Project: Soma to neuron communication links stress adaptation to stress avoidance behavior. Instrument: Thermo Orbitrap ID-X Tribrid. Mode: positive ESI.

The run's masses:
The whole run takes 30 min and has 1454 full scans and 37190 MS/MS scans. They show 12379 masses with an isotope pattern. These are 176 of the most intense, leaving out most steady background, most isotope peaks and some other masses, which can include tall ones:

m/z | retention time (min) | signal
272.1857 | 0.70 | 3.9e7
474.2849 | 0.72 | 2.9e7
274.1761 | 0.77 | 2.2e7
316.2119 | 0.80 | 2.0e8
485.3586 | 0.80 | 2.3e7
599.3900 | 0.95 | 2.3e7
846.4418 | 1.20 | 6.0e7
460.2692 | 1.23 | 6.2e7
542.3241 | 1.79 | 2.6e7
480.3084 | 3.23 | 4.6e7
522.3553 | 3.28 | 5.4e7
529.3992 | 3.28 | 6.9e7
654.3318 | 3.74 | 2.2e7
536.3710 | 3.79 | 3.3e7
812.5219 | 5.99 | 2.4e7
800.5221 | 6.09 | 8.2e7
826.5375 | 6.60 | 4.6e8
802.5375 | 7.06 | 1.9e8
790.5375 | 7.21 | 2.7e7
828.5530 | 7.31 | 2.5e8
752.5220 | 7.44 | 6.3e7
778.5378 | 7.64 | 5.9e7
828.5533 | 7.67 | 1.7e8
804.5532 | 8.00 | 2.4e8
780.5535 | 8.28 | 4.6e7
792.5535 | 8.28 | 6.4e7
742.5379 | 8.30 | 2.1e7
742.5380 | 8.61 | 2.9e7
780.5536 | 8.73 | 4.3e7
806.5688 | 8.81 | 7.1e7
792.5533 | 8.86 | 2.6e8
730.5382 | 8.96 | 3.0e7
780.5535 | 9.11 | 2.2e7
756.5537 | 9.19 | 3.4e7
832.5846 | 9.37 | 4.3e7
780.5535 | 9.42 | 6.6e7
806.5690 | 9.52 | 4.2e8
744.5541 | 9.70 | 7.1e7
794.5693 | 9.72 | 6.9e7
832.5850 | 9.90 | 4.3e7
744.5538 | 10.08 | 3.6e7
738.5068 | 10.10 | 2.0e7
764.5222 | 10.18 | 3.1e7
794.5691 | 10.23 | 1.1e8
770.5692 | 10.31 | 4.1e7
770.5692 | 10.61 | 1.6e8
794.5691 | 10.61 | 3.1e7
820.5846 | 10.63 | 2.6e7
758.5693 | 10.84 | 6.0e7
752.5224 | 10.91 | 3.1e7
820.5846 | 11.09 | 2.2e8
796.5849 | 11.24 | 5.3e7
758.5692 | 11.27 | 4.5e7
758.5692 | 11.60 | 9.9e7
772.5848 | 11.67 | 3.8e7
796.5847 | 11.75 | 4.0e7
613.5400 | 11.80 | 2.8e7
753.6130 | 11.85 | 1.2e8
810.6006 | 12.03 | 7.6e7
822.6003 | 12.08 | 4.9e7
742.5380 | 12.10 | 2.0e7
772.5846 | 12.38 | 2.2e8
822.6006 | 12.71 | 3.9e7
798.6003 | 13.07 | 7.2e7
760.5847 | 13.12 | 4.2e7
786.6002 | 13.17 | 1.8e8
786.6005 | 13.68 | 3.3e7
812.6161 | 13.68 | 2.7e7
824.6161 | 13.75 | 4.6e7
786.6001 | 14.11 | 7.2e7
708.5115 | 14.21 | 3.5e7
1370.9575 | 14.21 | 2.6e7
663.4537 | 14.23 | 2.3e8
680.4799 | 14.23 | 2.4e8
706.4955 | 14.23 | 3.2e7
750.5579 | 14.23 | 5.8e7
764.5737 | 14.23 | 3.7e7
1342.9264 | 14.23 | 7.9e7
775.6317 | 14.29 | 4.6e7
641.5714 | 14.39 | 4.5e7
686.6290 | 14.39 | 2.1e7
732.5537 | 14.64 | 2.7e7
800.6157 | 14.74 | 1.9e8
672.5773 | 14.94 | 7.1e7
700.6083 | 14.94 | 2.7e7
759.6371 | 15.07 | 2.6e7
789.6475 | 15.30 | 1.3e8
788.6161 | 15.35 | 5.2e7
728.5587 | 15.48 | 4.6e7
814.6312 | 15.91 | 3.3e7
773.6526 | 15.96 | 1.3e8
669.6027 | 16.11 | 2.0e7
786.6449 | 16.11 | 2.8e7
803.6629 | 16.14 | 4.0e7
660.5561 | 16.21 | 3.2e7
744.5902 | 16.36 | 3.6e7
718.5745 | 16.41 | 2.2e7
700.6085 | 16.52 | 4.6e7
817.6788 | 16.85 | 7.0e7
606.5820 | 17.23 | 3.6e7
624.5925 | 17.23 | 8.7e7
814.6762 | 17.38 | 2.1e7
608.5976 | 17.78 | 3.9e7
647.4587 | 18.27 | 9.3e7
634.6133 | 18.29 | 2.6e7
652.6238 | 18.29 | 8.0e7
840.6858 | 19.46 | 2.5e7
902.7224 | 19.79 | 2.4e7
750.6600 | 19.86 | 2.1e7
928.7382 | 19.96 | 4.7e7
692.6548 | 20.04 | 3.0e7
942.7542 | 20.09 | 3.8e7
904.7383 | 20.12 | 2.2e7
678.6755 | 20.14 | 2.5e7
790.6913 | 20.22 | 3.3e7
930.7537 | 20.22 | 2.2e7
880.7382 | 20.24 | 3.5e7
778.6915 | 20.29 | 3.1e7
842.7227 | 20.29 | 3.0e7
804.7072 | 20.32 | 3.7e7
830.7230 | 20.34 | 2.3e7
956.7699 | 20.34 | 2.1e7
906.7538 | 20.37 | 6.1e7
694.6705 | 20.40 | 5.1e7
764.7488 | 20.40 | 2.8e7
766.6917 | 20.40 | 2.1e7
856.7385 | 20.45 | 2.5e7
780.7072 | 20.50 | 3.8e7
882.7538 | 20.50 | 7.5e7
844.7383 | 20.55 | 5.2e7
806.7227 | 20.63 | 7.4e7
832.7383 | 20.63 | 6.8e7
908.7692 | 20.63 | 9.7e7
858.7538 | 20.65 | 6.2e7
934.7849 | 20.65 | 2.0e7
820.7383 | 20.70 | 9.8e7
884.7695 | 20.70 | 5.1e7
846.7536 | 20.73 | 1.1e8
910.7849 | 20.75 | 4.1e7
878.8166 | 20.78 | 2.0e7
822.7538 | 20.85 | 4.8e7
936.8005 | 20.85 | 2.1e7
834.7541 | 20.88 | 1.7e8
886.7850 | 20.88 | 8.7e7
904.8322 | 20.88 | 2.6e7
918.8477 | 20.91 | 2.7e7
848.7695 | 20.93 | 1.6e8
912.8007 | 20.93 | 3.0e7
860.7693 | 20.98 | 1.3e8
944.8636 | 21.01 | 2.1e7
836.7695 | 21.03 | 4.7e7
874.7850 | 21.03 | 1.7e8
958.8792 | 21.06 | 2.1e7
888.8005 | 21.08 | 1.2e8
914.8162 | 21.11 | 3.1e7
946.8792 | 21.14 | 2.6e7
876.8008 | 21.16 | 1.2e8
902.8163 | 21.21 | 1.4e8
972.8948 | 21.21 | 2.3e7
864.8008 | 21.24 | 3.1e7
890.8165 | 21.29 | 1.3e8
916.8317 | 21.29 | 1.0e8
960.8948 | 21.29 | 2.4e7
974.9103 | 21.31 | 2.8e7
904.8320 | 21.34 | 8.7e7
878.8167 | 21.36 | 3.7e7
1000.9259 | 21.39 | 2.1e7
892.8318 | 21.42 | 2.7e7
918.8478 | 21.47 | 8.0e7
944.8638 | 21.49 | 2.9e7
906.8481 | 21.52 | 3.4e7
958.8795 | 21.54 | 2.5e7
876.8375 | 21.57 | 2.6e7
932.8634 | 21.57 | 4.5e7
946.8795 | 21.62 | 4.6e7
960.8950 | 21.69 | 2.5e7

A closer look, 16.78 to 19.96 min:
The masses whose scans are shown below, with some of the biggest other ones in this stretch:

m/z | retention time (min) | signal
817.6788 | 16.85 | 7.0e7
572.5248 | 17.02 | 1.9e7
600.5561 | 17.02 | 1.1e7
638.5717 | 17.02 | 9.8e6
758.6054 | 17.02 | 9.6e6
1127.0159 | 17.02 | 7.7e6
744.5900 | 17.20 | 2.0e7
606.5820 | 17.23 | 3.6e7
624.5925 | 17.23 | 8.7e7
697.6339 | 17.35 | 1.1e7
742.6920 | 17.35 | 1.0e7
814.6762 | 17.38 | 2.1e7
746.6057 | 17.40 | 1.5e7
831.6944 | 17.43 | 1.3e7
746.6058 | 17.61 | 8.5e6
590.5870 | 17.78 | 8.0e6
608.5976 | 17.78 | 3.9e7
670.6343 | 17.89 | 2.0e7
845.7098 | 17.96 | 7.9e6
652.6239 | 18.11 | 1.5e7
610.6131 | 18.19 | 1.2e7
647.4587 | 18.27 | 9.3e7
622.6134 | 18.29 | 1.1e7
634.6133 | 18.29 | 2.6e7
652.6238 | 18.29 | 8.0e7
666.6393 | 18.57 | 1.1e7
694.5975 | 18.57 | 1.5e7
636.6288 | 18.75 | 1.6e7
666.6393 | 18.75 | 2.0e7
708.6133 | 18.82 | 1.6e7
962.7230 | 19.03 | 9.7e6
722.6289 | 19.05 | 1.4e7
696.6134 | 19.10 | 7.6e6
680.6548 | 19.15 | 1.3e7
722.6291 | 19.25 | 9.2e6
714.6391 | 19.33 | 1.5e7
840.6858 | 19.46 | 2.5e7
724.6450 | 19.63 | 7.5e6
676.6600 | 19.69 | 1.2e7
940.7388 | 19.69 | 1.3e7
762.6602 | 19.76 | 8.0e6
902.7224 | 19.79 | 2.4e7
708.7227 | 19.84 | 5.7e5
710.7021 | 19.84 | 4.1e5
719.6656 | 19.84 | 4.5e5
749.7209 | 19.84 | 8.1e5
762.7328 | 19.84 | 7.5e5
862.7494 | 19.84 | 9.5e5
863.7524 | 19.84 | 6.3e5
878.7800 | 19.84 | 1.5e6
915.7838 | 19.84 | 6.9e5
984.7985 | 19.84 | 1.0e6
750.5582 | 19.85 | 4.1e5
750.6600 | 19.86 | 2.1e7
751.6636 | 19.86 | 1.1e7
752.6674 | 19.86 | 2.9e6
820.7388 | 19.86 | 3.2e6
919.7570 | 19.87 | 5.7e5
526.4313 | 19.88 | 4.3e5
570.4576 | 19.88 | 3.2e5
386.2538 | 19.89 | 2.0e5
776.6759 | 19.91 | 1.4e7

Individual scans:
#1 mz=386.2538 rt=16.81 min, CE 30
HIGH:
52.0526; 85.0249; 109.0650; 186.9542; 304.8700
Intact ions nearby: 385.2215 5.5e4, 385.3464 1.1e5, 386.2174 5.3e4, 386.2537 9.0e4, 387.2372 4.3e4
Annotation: Tentative composition C20H36NO6+. Some main peaks are unassigned, so the spectrum may be mixed.

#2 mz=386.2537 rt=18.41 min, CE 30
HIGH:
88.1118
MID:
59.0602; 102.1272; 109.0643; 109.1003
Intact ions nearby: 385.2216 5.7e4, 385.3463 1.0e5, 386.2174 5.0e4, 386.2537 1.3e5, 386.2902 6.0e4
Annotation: Tentative composition C20H36NO6+. The spectrum may be mixed.
Peak formulas, by exact mass:
m/z 88.1118 C5H14N+
m/z 102.1272 C6H16N+
m/z 109.0643 C7H9O+
m/z 109.1003 C8H13+

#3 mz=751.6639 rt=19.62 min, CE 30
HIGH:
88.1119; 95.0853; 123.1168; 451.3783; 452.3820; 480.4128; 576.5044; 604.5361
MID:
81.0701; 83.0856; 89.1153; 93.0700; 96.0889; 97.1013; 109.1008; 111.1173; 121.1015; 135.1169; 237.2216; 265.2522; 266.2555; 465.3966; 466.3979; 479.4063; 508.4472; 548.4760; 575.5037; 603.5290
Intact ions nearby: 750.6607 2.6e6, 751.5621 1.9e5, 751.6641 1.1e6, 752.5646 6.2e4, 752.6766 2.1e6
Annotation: Ion formula C46H88NO6+; adduct and structure open. Likely class: Glycerolipids. The selected precursor is its M+1 isotope peak.

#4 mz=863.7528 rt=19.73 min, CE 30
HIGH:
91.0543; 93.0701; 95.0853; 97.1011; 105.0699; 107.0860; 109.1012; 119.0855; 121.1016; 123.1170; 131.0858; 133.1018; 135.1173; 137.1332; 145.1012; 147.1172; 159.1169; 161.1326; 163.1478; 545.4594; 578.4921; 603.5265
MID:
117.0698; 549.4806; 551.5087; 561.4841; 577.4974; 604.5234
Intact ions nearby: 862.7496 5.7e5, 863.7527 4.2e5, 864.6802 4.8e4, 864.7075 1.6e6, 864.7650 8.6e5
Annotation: Tentative composition C53H100NO7+. The selected precursor is its M+1 isotope peak.

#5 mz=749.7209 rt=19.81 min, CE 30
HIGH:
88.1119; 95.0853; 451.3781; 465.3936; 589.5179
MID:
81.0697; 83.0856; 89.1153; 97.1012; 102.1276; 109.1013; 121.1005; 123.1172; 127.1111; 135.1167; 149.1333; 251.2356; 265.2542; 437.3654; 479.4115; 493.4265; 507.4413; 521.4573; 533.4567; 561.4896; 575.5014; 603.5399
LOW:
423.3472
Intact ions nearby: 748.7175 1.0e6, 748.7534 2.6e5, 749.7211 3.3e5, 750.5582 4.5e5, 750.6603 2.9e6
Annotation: By mass alone: 135.1167 C10H15+, 127.1111 C8H15O+, 121.1005 C9H13+, 109.1013 C8H13+, 102.1276 C6H16N+, 97.1012 C7H13+, 95.0853 C7H11+, 88.1119 C5H14N+, 83.0856 C6H11+, 81.0697 C6H9+.

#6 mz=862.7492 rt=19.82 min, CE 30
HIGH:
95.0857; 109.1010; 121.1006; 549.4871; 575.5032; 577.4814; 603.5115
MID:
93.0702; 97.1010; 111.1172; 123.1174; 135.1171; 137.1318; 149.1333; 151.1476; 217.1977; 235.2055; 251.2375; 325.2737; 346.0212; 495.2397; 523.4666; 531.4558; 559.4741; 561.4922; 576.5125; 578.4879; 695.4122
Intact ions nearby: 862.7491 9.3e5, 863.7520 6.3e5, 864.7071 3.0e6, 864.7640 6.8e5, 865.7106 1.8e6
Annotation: Tentative composition C53H100NO7+.
Peak formulas, by exact mass:
m/z 93.0702 C7H9+
m/z 95.0857 C7H11+
m/z 97.1010 C7H13+
m/z 109.1010 C8H13+
m/z 111.1172 C8H15+
m/z 121.1006 C9H13+
m/z 123.1174 C9H15+
m/z 135.1171 C10H15+
m/z 137.1318 C10H17+
m/z 151.1476 C11H19+
m/z 235.2055 C16H27O+
m/z 251.2375 C17H31O+
m/z 325.2737 C20H37O3+
m/z 549.4871 C35H65O4+
m/z 575.5032 C37H67O4+
m/z 577.4814 C36H65O5+
m/z 578.4879 C36H66O5+•

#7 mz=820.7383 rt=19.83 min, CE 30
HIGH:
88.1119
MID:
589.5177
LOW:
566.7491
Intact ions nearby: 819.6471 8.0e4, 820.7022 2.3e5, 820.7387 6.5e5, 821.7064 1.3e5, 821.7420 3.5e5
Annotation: Ion formula C51H98NO6+; adduct and structure open.
Peak formulas, by exact mass:
m/z 589.5177 C38H69O4+

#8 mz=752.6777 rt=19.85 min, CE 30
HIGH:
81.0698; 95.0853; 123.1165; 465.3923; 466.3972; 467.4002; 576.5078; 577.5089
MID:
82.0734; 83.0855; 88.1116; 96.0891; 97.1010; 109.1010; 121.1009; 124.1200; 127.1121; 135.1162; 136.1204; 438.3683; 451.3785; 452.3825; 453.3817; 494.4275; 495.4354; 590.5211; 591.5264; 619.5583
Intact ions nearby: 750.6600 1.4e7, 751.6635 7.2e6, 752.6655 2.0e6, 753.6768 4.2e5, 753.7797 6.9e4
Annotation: Tentative composition C46H90NO6+. This scan alone may not settle the call.

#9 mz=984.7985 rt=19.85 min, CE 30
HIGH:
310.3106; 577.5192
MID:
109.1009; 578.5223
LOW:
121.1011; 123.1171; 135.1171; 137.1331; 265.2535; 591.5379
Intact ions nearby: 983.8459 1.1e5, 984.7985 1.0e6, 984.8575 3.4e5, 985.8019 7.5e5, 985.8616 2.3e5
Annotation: Tentatively CCCCCCCCC=CCCCCCCCCCCCCCC(=O)OC(COC(=O)CCCCCCCCC)COP(=O)(O)OCCNC(=O)CCCCCCCCCCCCCCCCC or a related isomer (C57H110NO9P, [M+H]+).
Peak formulas, by exact mass:
m/z 109.1009 C8H13+
m/z 310.3106 C20H40NO+
m/z 577.5192 C37H69O4+

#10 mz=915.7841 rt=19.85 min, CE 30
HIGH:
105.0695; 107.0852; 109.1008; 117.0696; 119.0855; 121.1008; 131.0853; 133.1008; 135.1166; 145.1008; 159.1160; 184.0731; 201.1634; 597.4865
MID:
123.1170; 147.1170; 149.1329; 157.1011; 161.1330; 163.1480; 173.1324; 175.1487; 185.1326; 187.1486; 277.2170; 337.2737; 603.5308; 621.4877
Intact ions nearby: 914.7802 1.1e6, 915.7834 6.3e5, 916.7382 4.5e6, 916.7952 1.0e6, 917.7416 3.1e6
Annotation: By mass alone: 173.1324 C13H17+, 163.1480 C12H19+, 157.1011 C12H13+, 147.1170 C11H15+, 145.1008 C11H13+, 135.1166 C10H15+, 133.1008 C10H13+, 131.0853 C10H11+, 123.1170 C9H15+, 121.1008 C9H13+, 119.0855 C9H11+, 117.0696 C9H9+, 109.1008 C8H13+, 107.0852 C8H11+, 105.0695 C8H9+.

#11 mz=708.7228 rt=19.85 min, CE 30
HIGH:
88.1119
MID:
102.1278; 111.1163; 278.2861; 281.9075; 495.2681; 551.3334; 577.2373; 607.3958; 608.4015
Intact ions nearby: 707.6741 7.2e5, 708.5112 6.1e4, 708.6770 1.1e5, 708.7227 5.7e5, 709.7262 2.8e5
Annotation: Ranked ion formulas (unconfirmed): C46H94NO3+, score 0.76. Assuming C46H94NO3+: peaks explained: 111.1163 C8H15+, 102.1278 C6H16N+, 88.1119 C5H14N+.

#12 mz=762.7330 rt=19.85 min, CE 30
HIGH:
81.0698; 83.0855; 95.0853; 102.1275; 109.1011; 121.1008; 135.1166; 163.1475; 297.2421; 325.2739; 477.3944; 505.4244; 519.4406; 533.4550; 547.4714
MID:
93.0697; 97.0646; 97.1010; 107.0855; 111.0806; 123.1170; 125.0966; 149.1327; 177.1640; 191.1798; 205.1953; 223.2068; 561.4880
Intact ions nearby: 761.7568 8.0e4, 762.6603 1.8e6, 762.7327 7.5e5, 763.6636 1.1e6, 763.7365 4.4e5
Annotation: By mass alone: 163.1475 C12H19+, 149.1327 C11H17+, 135.1166 C10H15+, 123.1170 C9H15+, 121.1008 C9H13+, 111.0806 C7H11O+, 109.1011 C8H13+, 107.0855 C8H11+, 102.1275 C6H16N+, 97.1010 C7H13+, 97.0646 C6H9O+, 95.0853 C7H11+, 93.0697 C7H9+, 83.0855 C6H11+, 81.0698 C6H9+. The spectrum may be mixed.

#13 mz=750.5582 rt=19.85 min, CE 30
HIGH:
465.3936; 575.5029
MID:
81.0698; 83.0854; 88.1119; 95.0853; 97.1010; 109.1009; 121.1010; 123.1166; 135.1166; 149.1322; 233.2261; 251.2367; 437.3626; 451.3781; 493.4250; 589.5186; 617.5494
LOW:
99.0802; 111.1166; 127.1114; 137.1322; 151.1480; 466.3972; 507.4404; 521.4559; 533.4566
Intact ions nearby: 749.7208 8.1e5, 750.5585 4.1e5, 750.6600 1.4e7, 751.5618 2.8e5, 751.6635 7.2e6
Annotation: By mass alone: 149.1322 C11H17+, 135.1166 C10H15+, 123.1166 C9H15+, 121.1010 C9H13+, 109.1009 C8H13+, 97.1010 C7H13+, 95.0853 C7H11+, 88.1119 C5H14N+, 83.0854 C6H11+, 81.0698 C6H9+. Ranked ion formulas (unconfirmed): C47H77NO4P+, score 0.18. The spectrum may be mixed.

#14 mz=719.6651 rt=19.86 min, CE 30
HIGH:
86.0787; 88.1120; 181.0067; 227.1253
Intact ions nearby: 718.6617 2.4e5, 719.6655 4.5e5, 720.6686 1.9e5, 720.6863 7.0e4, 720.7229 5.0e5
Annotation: Tentative composition C45H87N2O4+. Another ion of the same compound would help confirm this. Some main peaks are unassigned, so the spectrum may be mixed.

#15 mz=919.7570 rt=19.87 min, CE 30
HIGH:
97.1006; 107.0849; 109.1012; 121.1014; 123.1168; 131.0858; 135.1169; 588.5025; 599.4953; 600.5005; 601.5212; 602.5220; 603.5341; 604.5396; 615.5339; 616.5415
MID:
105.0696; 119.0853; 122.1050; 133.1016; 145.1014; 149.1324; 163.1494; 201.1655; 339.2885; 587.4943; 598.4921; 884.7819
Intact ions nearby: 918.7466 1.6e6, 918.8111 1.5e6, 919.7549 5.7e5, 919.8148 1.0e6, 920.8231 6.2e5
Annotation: Tentative composition C59H100NO6+. The selected precursor is its M+1 isotope peak. The spectrum may be mixed.

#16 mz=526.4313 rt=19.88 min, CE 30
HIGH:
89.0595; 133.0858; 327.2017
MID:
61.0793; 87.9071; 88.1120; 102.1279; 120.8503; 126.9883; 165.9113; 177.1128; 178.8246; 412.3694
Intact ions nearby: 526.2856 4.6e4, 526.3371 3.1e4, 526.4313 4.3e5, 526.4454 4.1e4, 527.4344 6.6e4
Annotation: Ion formula C27H60NO8+; adduct and structure open.
Peak formulas, by exact mass:
m/z 327.2017 C14H31O8+

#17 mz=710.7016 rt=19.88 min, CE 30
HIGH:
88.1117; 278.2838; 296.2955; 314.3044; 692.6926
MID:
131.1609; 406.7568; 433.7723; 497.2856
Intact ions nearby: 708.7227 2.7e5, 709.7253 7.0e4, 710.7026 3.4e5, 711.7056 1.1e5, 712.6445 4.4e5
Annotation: Ion C45H92NO4+, likely [M+H]+ of C45H91NO4; structure open.

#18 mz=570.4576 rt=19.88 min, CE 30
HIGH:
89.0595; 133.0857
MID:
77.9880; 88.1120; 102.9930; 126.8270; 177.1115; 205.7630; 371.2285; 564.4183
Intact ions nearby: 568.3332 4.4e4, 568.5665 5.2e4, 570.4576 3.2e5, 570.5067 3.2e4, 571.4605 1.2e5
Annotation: Ion C29H64NO9+, likely [M+NH4]+ of C29H60O9; structure open.
Possible structures for C29H60O9 [M+NH4]+ (probability):
CCCCCCCCCCCC(C)OCCOCCOCCOCCOCCOCCOCCOCCO: 0.26
CCCCCCCCCCCCCOCCOCCOCCOCCOCCOCCOCCOCCO: 0.14
CCCCCCCCCCC(CC)OCCOCCOCCOCCOCCOCCOCCOCCO (in silico): 0.04
CCCCCCC(CCCCCC)OCCOCCOCCOCCOCCOCCOCCOCCO (in silico): 0.03
not listed: 0.53
Peak formulas, by exact mass:
m/z 89.0595 C4H9O2+
m/z 133.0857 C6H13O3+
m/z 177.1115 C8H17O4+

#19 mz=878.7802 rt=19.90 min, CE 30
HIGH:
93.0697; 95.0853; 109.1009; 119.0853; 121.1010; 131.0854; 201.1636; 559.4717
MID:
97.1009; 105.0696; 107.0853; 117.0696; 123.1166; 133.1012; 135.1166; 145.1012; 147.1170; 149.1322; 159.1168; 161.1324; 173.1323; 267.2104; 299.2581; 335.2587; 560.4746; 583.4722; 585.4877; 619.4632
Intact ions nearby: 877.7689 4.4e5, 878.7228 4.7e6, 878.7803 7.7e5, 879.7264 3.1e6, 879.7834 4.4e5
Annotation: By mass alone: 173.1323 C13H17+, 161.1324 C12H17+, 159.1168 C12H15+, 149.1322 C11H17+, 147.1170 C11H15+, 145.1012 C11H13+, 135.1166 C10H15+, 133.1012 C10H13+, 131.0854 C10H11+, 123.1166 C9H15+, 121.1010 C9H13+, 119.0853 C9H11+, 117.0696 C9H9+, 109.1009 C8H13+, 107.0853 C8H11+, 105.0696 C8H9+, 97.1009 C7H13+, 95.0853 C7H11+, 93.0697 C7H9+. The spectrum may be mixed.

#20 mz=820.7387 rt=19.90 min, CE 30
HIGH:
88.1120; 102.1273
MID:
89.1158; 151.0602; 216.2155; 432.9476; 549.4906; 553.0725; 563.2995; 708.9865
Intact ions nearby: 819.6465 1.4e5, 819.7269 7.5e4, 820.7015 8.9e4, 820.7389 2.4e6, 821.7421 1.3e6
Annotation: Tentative composition C51H98NO6+. This scan alone may not settle the call.
Peak formulas, by exact mass:
m/z 151.0602 C5H11O5+

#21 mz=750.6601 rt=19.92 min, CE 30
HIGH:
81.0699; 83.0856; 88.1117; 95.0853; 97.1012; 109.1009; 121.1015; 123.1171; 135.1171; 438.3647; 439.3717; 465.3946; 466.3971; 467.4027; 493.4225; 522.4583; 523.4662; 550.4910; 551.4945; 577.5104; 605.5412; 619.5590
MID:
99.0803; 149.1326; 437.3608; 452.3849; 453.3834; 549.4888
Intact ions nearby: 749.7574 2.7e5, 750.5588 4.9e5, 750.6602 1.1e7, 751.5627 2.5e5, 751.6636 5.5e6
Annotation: Ion formula C46H88NO6+; adduct and structure open.

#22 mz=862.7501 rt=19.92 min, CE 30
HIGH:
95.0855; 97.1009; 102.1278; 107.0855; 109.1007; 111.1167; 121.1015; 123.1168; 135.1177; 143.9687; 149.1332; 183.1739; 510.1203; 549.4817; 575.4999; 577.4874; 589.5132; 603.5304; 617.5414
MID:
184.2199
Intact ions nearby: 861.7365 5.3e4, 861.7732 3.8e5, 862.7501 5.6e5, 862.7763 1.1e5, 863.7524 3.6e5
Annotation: Tentative composition C53H100NO7+.
Peak formulas, by exact mass:
m/z 95.0855 C7H11+
m/z 97.1009 C7H13+
m/z 107.0855 C8H11+
m/z 109.1007 C8H13+
m/z 111.1167 C8H15+
m/z 121.1015 C9H13+
m/z 123.1168 C9H15+
m/z 143.9687 C4O6+•
m/z 183.1739 C12H23O+

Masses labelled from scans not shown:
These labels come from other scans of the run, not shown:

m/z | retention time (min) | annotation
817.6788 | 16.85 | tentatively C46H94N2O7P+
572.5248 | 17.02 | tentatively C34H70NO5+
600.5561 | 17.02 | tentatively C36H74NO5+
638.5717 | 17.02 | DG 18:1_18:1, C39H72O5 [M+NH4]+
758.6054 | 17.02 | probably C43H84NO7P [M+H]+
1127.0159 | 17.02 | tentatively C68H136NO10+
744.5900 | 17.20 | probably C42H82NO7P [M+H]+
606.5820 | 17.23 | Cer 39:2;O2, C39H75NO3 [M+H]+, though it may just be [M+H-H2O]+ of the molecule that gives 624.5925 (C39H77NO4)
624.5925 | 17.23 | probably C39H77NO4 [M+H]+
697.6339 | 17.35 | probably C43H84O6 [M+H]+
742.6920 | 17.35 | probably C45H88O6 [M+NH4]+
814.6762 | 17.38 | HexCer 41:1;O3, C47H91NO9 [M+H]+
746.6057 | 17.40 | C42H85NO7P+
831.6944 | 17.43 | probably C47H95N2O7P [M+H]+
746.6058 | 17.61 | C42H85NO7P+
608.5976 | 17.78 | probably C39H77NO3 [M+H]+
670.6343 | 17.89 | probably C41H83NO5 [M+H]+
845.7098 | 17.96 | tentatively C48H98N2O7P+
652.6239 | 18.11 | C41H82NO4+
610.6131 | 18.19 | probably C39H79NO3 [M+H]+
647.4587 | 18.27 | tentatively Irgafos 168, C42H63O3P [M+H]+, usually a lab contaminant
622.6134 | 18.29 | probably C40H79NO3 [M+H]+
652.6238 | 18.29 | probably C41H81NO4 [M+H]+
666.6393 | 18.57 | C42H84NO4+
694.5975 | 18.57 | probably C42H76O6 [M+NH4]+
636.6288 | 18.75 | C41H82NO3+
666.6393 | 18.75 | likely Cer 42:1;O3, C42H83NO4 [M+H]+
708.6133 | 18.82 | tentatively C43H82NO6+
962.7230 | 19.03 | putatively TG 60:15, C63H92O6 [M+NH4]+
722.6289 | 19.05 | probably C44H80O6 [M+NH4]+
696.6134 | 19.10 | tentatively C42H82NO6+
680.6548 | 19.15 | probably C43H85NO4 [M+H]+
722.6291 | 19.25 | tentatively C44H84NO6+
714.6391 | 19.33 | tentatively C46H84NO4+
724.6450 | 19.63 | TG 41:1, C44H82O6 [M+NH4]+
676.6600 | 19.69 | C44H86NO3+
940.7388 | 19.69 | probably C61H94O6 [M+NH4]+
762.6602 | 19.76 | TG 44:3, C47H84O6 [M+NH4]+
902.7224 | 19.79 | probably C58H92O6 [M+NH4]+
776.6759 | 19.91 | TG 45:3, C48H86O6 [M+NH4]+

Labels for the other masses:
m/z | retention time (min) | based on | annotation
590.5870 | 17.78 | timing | probably [M+H-H2O]+ of the molecule that gives 608.5976 (C39H77NO3)
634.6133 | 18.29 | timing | probably [M+H-H2O]+ of the molecule that gives 652.6238 (C41H81NO4)
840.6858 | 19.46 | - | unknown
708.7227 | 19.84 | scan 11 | unknown
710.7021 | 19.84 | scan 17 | probably C45H91NO4 [M+H]+
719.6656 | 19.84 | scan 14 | tentatively C45H87N2O4+ (the spectrum may be mixed)
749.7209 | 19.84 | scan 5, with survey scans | probably an isotope peak of 748.7175
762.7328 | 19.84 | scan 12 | unknown
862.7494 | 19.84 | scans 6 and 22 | tentatively C53H100NO7+
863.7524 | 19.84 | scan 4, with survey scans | probably an isotope peak of 862.7494
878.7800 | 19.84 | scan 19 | unknown
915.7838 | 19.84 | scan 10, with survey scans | probably an isotope peak of 914.7805
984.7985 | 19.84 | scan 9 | tentatively CCCCCCCCC=CCCCCCCCCCCCCCC(=O)OC(COC(=O)CCCCCCCCC)COP(=O)(O)OCCNC(=O)CCCCCCCCCCCCCCCCC or an isomer, C57H110NO9P [M+H]+
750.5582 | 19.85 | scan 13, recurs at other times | unknown (perhaps background, or a peak's tail)
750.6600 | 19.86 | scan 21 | probably C46H88NO6+
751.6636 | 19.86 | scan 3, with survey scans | probably an isotope peak of 750.6600
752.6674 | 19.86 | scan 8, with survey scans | probably an isotope peak of 750.6600, and not the ion that its scan alone suggests
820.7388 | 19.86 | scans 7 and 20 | C51H98NO6+
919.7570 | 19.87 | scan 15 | perhaps an isotope peak of C59H100NO6+
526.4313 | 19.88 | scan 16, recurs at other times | C27H60NO8+ (perhaps background, or a peak's tail)
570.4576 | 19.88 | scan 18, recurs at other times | probably C29H60O9 [M+NH4]+ (perhaps background, or a peak's tail)
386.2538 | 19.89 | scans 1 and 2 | tentatively C20H36NO6+ (the spectrum may be mixed)

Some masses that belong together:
- At 17.78 min, 2 masses probably come from one molecule, C39H77NO3: 608.5976 [M+H]+ and 590.5870 [M+H-H2O]+.
- At 18.29 min, 2 masses probably come from one molecule, C41H81NO4: 652.6238 [M+H]+ and 634.6133 [M+H-H2O]+.